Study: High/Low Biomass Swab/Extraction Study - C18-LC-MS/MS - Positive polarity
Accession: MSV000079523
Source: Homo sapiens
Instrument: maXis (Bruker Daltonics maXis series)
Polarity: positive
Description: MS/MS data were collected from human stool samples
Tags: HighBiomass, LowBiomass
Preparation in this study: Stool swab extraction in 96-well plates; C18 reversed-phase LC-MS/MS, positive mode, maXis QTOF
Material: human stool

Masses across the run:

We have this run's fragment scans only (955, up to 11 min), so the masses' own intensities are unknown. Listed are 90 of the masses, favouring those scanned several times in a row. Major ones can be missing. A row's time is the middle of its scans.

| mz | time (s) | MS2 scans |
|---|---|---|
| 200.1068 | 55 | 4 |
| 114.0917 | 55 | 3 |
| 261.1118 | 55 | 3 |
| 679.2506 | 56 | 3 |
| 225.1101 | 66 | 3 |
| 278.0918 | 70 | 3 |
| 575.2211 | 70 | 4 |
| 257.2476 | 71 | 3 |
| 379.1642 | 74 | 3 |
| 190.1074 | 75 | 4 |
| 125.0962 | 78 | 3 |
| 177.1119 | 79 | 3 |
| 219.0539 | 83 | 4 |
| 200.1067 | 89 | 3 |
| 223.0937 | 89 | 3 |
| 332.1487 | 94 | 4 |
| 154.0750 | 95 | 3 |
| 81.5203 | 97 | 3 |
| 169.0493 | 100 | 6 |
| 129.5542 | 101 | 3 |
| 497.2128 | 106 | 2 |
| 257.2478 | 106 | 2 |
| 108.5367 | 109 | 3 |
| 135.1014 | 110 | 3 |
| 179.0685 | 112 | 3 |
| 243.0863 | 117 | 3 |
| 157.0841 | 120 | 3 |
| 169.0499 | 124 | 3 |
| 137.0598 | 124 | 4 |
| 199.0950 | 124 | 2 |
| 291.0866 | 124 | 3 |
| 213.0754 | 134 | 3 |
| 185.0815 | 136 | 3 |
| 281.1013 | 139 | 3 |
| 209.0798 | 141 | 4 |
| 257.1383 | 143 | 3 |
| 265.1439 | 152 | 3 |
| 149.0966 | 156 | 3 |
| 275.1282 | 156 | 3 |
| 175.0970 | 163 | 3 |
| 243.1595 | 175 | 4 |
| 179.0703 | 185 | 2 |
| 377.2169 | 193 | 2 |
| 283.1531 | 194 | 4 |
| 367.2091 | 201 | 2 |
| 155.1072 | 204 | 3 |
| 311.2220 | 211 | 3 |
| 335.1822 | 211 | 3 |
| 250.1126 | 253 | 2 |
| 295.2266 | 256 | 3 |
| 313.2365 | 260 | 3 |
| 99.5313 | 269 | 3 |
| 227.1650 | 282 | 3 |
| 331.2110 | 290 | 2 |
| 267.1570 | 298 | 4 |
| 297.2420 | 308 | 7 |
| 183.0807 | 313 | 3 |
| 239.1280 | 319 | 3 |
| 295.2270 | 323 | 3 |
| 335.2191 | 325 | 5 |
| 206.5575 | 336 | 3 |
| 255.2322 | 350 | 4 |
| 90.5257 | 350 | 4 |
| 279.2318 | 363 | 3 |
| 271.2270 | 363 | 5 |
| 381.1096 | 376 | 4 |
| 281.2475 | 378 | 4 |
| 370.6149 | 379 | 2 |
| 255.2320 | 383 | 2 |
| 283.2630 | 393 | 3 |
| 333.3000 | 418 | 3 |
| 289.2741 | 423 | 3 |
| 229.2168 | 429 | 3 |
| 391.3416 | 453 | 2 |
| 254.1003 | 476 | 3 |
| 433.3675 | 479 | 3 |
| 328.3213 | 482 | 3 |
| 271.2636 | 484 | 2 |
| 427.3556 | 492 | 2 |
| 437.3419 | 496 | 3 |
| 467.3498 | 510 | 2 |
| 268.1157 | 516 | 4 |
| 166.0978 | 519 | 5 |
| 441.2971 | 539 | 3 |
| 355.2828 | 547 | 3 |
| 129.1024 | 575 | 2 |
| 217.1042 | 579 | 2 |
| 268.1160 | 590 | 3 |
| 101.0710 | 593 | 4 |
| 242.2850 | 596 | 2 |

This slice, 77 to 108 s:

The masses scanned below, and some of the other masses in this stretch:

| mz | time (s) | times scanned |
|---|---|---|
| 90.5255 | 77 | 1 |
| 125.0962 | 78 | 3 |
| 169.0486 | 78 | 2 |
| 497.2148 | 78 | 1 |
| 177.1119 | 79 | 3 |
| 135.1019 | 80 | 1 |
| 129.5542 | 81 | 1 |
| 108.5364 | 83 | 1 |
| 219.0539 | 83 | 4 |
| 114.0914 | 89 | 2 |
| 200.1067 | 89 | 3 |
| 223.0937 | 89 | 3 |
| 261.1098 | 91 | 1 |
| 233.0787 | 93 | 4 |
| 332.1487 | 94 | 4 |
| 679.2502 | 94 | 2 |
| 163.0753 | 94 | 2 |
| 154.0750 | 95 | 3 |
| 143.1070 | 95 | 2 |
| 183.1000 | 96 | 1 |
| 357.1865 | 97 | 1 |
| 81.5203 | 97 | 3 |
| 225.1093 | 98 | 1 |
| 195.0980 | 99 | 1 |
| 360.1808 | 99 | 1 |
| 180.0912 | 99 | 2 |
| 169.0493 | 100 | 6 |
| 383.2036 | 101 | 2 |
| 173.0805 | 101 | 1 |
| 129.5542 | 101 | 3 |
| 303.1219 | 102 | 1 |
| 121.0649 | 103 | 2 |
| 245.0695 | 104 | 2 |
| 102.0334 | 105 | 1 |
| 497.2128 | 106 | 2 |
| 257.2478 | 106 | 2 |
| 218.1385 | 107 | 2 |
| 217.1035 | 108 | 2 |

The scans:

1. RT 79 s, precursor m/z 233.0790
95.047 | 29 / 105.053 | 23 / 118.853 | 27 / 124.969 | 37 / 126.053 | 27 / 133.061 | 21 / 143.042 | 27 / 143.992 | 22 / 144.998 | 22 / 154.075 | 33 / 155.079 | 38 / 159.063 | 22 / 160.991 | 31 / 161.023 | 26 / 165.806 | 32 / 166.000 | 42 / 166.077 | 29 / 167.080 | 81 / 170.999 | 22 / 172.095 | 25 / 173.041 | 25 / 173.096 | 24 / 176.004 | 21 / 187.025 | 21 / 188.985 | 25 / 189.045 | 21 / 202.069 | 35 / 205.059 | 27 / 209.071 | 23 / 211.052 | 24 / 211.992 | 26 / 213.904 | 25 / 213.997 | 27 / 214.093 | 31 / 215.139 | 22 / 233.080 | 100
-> Ion formula C11H14NaO4+; adduct and structure open. Another ion of the same compound would help confirm this. Much of the strong signal is not assigned to this ion.

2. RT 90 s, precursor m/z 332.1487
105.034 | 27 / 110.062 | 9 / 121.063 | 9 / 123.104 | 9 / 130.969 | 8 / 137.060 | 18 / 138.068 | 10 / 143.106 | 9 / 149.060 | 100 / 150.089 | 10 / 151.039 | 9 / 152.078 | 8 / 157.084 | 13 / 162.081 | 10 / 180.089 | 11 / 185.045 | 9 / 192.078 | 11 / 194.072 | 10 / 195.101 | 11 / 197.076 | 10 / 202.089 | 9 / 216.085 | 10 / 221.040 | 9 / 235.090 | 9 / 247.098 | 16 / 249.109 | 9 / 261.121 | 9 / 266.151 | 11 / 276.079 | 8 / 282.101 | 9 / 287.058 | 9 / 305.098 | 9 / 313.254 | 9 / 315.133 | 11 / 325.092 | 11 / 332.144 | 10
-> Ion formula probably C18H22NO5+. Estimated probability 0.60.
Annotated peaks: 105.034 = C7H5O+; 110.062 = C6H8NO+; 121.063 = C8H9O+; 137.060 = C8H9O2+; 143.106 = C8H15O2+; 149.060 = C9H9O2+; 151.039 = C8H7O3+; 185.045 = C8H9O5+; 195.101 = C11H15O3+; 247.098 = C14H15O4+

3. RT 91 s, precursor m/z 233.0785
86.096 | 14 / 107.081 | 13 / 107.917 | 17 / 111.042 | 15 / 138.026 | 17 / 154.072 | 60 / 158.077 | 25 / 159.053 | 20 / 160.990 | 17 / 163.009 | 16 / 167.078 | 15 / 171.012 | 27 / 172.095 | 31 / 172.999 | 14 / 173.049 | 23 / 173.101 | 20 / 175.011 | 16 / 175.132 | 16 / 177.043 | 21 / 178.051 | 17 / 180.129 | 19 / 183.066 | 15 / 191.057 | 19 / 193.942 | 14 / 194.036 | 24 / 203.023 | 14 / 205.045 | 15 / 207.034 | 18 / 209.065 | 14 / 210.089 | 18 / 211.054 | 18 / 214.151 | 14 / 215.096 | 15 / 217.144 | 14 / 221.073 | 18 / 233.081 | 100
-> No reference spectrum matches. No formula scored well. Small ions: 107.081 C3H11N2O2+, 86.096 C5H12N+.

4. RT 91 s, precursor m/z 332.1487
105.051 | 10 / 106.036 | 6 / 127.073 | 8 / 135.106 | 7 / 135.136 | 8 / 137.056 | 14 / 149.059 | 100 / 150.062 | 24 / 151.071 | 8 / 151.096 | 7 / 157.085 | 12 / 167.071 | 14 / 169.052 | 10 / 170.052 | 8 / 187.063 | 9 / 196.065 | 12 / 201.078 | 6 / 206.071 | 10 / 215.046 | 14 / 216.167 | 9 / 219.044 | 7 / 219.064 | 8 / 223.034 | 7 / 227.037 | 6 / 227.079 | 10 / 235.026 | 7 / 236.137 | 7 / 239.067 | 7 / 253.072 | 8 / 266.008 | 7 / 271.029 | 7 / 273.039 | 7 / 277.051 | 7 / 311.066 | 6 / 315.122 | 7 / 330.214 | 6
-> Ion formula probably C18H22NO5+. Estimated probability 0.58.
Annotated peaks: 149.059 = C9H9O2+; 151.096 = C6H15O4+; 157.085 = C8H13O3+; 167.071 = C9H11O3+; 219.064 = C12H11O4+; 315.122 = C18H19O5+

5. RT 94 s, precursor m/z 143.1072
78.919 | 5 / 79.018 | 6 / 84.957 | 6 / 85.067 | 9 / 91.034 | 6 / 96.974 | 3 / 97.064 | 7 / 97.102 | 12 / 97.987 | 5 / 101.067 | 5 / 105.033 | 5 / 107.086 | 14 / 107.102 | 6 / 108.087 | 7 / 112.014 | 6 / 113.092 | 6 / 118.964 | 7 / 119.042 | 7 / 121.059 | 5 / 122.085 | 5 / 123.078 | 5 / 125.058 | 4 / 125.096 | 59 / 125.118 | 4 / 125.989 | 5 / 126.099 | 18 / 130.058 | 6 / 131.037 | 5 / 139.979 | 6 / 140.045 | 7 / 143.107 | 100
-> Ion formula C8H15O2+; adduct and structure open. Estimated probability 0.99.
Annotated peaks: 97.064 = C6H9O+; 97.102 = C7H13+; 107.086 = C8H11+; 125.096 = C8H13O+; 143.107 = C8H15O2+ (precursor)
Chance of each structure for C8H14O2 [M+H]+: 0.24 CCCC1CCCC(=O)O1; 0.04 3,4-diethyloxolan-2-one, CCC1COC(=O)C1CC; 0.04 [(4R)-4-methyl-6-methylideneoxan-2-yl]methanol, C=C1CC(C)CC(CO)O1; 0.68 not listed

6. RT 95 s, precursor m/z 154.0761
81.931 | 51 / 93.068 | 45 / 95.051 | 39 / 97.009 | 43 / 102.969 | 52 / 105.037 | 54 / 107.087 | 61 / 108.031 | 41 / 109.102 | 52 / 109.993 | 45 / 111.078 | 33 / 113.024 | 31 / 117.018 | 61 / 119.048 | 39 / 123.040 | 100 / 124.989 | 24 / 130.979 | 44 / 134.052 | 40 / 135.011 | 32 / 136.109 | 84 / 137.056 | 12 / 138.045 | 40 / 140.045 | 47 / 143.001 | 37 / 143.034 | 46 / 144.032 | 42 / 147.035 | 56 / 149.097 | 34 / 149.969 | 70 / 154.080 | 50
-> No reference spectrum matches. No formula scored well.

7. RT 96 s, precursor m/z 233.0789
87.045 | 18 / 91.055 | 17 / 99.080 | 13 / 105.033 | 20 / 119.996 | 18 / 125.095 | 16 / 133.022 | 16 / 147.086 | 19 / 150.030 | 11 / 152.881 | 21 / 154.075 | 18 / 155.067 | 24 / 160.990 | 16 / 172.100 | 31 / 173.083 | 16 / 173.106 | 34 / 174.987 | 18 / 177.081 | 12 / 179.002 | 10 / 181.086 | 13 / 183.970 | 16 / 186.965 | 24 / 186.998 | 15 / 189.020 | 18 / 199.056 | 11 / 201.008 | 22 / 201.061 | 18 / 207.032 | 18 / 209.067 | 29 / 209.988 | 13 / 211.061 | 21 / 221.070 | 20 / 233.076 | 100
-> Ion formula probably C11H14NaO4+. Another ion of the same compound would help confirm this. Much of the strong signal is not assigned to this ion.

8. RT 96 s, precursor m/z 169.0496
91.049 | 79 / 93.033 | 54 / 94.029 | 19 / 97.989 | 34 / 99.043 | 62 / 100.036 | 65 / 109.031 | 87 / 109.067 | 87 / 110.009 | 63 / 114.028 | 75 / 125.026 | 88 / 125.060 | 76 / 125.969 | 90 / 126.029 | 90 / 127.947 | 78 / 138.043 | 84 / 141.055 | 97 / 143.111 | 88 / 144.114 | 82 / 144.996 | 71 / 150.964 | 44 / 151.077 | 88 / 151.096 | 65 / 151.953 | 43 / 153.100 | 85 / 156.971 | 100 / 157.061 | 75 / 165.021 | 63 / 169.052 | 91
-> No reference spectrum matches. No formula scored well. Neutral losses: CO to 141.055, CO2 to 125.060.

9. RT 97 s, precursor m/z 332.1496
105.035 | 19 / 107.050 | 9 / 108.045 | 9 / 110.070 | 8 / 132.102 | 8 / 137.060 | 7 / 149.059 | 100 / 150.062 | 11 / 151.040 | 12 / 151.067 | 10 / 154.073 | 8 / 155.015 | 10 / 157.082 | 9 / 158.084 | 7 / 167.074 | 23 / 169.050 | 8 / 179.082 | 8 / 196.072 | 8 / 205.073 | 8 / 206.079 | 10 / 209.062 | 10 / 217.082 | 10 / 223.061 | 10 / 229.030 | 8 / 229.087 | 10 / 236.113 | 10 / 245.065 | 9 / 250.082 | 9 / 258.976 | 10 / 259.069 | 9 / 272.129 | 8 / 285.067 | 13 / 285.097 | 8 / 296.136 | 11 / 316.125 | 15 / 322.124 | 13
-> Ion formula probably C18H22NO5+. Estimated probability 0.84.
Annotated peaks: 105.035 = C7H5O+; 107.050 = C7H7O+; 108.045 = C6H6NO+; 132.102 = C6H14NO2+; 137.060 = C8H9O2+; 149.059 = C9H9O2+; 151.040 = C8H7O3+; 169.050 = C8H9O4+; 223.061 = C11H11O5+; 229.087 = C14H13O3+; 272.129 = C16H18NO3+
Chance of each structure for C18H18O5 [M+NH4]+: 0.14 Diethylene glycol dibenzoate, O=C(OCCOCCOC(=O)c1ccccc1)c1ccccc1; 0.86 not listed

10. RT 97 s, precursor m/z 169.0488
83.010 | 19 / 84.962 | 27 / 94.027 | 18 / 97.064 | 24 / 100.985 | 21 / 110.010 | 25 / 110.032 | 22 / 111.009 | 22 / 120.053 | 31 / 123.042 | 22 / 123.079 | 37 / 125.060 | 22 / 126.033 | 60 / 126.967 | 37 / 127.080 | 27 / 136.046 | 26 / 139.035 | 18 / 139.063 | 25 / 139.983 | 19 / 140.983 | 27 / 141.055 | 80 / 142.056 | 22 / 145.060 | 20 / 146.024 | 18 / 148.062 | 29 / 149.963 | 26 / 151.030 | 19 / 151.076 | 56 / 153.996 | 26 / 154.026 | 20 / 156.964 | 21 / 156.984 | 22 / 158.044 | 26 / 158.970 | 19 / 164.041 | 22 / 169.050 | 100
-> Ion formula probably C8H9O4+. A better scan would help confirm this. Much of the strong signal is not assigned to this ion.

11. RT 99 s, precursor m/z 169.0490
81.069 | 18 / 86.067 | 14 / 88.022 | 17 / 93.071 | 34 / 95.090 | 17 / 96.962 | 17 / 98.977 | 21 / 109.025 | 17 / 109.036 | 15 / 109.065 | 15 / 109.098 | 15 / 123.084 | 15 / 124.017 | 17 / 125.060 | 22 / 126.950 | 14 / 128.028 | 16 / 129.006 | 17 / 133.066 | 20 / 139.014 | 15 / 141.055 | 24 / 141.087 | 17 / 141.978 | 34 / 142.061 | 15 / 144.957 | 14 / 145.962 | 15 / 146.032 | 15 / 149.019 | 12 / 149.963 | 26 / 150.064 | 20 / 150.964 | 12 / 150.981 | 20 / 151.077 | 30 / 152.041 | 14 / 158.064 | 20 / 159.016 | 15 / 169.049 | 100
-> Ion formula probably C8H9O4+. A better scan would help confirm this. Much of the strong signal is not assigned to this ion.

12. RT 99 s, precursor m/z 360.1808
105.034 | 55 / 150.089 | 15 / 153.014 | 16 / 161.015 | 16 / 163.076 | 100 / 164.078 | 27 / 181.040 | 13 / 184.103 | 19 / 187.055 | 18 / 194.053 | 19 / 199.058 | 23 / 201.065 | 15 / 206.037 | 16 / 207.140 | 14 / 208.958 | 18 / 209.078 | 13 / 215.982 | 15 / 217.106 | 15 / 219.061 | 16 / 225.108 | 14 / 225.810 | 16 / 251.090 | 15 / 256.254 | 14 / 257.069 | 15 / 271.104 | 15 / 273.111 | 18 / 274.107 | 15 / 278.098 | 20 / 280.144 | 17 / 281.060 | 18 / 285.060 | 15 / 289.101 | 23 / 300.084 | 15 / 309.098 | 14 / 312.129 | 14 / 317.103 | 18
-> Ion formula probably C20H26NO5+. Much of the strong signal is not assigned to this ion.

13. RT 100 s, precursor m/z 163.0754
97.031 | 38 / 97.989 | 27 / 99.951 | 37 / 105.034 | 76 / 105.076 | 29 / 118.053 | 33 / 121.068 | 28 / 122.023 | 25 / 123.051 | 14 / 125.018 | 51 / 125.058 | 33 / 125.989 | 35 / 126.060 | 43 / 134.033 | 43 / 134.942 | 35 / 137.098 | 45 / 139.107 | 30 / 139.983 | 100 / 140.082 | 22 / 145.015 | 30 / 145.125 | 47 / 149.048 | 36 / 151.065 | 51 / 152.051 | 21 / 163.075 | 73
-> Ion formula probably C10H11O2+. A better scan would help confirm this. Much of the strong signal is not assigned to this ion.

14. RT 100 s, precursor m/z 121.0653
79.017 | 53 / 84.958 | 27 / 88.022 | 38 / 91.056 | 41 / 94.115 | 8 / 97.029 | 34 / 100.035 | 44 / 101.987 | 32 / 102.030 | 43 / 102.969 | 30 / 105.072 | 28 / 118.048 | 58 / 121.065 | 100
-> Ion formula probably C8H9O+. This spectrum alone may not be enough to confirm it. Much of the strong signal is not assigned to this ion.

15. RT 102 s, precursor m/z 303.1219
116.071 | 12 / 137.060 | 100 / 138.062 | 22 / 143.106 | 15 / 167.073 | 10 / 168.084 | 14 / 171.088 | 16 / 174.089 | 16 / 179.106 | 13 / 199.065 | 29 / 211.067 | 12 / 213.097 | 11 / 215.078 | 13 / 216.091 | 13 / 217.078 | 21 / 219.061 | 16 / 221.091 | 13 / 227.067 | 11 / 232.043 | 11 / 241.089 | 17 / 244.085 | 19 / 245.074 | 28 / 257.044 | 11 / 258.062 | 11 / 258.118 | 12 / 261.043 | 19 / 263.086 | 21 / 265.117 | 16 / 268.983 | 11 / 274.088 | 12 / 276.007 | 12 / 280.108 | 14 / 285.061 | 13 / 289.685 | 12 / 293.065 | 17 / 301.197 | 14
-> Ion formula probably C17H19O5+. A better scan would help confirm this. Much of the strong signal is not assigned to this ion.

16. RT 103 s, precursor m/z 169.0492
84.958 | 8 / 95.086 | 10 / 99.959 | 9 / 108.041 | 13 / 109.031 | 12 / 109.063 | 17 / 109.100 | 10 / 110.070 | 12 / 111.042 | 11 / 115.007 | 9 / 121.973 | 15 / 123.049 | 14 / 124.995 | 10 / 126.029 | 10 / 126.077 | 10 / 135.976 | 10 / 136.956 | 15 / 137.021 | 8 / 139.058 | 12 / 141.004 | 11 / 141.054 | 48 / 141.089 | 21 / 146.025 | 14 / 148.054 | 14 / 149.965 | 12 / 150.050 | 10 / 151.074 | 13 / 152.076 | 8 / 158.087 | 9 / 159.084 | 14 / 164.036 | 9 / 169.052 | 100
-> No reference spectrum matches. No formula scored well. Neutral losses: CO to 141.054.

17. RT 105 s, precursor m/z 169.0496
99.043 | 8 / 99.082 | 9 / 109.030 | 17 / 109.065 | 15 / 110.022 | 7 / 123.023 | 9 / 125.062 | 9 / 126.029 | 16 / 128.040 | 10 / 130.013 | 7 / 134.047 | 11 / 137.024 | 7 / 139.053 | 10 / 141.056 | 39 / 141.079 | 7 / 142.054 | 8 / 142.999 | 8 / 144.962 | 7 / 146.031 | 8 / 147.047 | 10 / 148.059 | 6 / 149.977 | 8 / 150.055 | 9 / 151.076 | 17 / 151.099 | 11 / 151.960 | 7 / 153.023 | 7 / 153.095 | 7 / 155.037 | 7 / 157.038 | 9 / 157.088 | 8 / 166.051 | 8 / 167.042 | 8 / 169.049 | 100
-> Ion formula probably C8H9O4+.

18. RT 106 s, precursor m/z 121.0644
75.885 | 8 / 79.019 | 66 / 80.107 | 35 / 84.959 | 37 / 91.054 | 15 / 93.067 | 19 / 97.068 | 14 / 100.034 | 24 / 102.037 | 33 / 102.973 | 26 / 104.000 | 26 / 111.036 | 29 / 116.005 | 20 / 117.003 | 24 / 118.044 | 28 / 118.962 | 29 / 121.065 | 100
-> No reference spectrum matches. No formula scored well. Neutral losses: CH2O to 91.054. Small ions: 91.054 C7H7+.

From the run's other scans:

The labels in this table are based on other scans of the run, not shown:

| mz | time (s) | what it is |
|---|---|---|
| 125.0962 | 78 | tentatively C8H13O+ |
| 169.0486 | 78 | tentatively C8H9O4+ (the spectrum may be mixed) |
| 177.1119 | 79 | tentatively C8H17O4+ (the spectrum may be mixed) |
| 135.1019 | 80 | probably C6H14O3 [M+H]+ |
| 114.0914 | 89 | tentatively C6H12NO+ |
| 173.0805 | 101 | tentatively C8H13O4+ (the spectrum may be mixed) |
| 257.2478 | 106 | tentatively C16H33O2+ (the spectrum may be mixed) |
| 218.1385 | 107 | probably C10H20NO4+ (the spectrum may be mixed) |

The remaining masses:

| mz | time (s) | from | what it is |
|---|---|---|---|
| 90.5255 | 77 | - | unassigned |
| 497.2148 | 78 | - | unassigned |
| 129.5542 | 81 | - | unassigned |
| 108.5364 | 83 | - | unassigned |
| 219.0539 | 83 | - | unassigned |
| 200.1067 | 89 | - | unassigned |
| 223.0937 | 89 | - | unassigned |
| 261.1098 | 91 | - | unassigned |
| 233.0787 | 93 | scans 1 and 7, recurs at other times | probably C11H14NaO4+ (the spectrum may be mixed) (perhaps background, or a peak's tail) |
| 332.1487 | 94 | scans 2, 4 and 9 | tentatively C18H22NO5+ |
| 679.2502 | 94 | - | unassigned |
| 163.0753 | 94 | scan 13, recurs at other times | tentatively C10H11O2+ (the spectrum may be mixed) (perhaps background, or a peak's tail) |
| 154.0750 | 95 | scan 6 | unassigned |
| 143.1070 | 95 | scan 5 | C8H15O2+ |
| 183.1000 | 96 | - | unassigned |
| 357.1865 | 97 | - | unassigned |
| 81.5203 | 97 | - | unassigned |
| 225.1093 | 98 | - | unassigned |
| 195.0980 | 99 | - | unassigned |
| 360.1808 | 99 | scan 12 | tentatively C20H26NO5+ (the spectrum may be mixed) |
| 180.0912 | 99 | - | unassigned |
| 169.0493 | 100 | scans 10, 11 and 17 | tentatively C8H9O4+ (the spectrum may be mixed) |
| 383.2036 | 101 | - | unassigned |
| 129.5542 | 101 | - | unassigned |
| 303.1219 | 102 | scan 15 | tentatively C17H19O5+ (the spectrum may be mixed) |
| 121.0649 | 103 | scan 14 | tentatively C8H9O+ (the spectrum may be mixed) |
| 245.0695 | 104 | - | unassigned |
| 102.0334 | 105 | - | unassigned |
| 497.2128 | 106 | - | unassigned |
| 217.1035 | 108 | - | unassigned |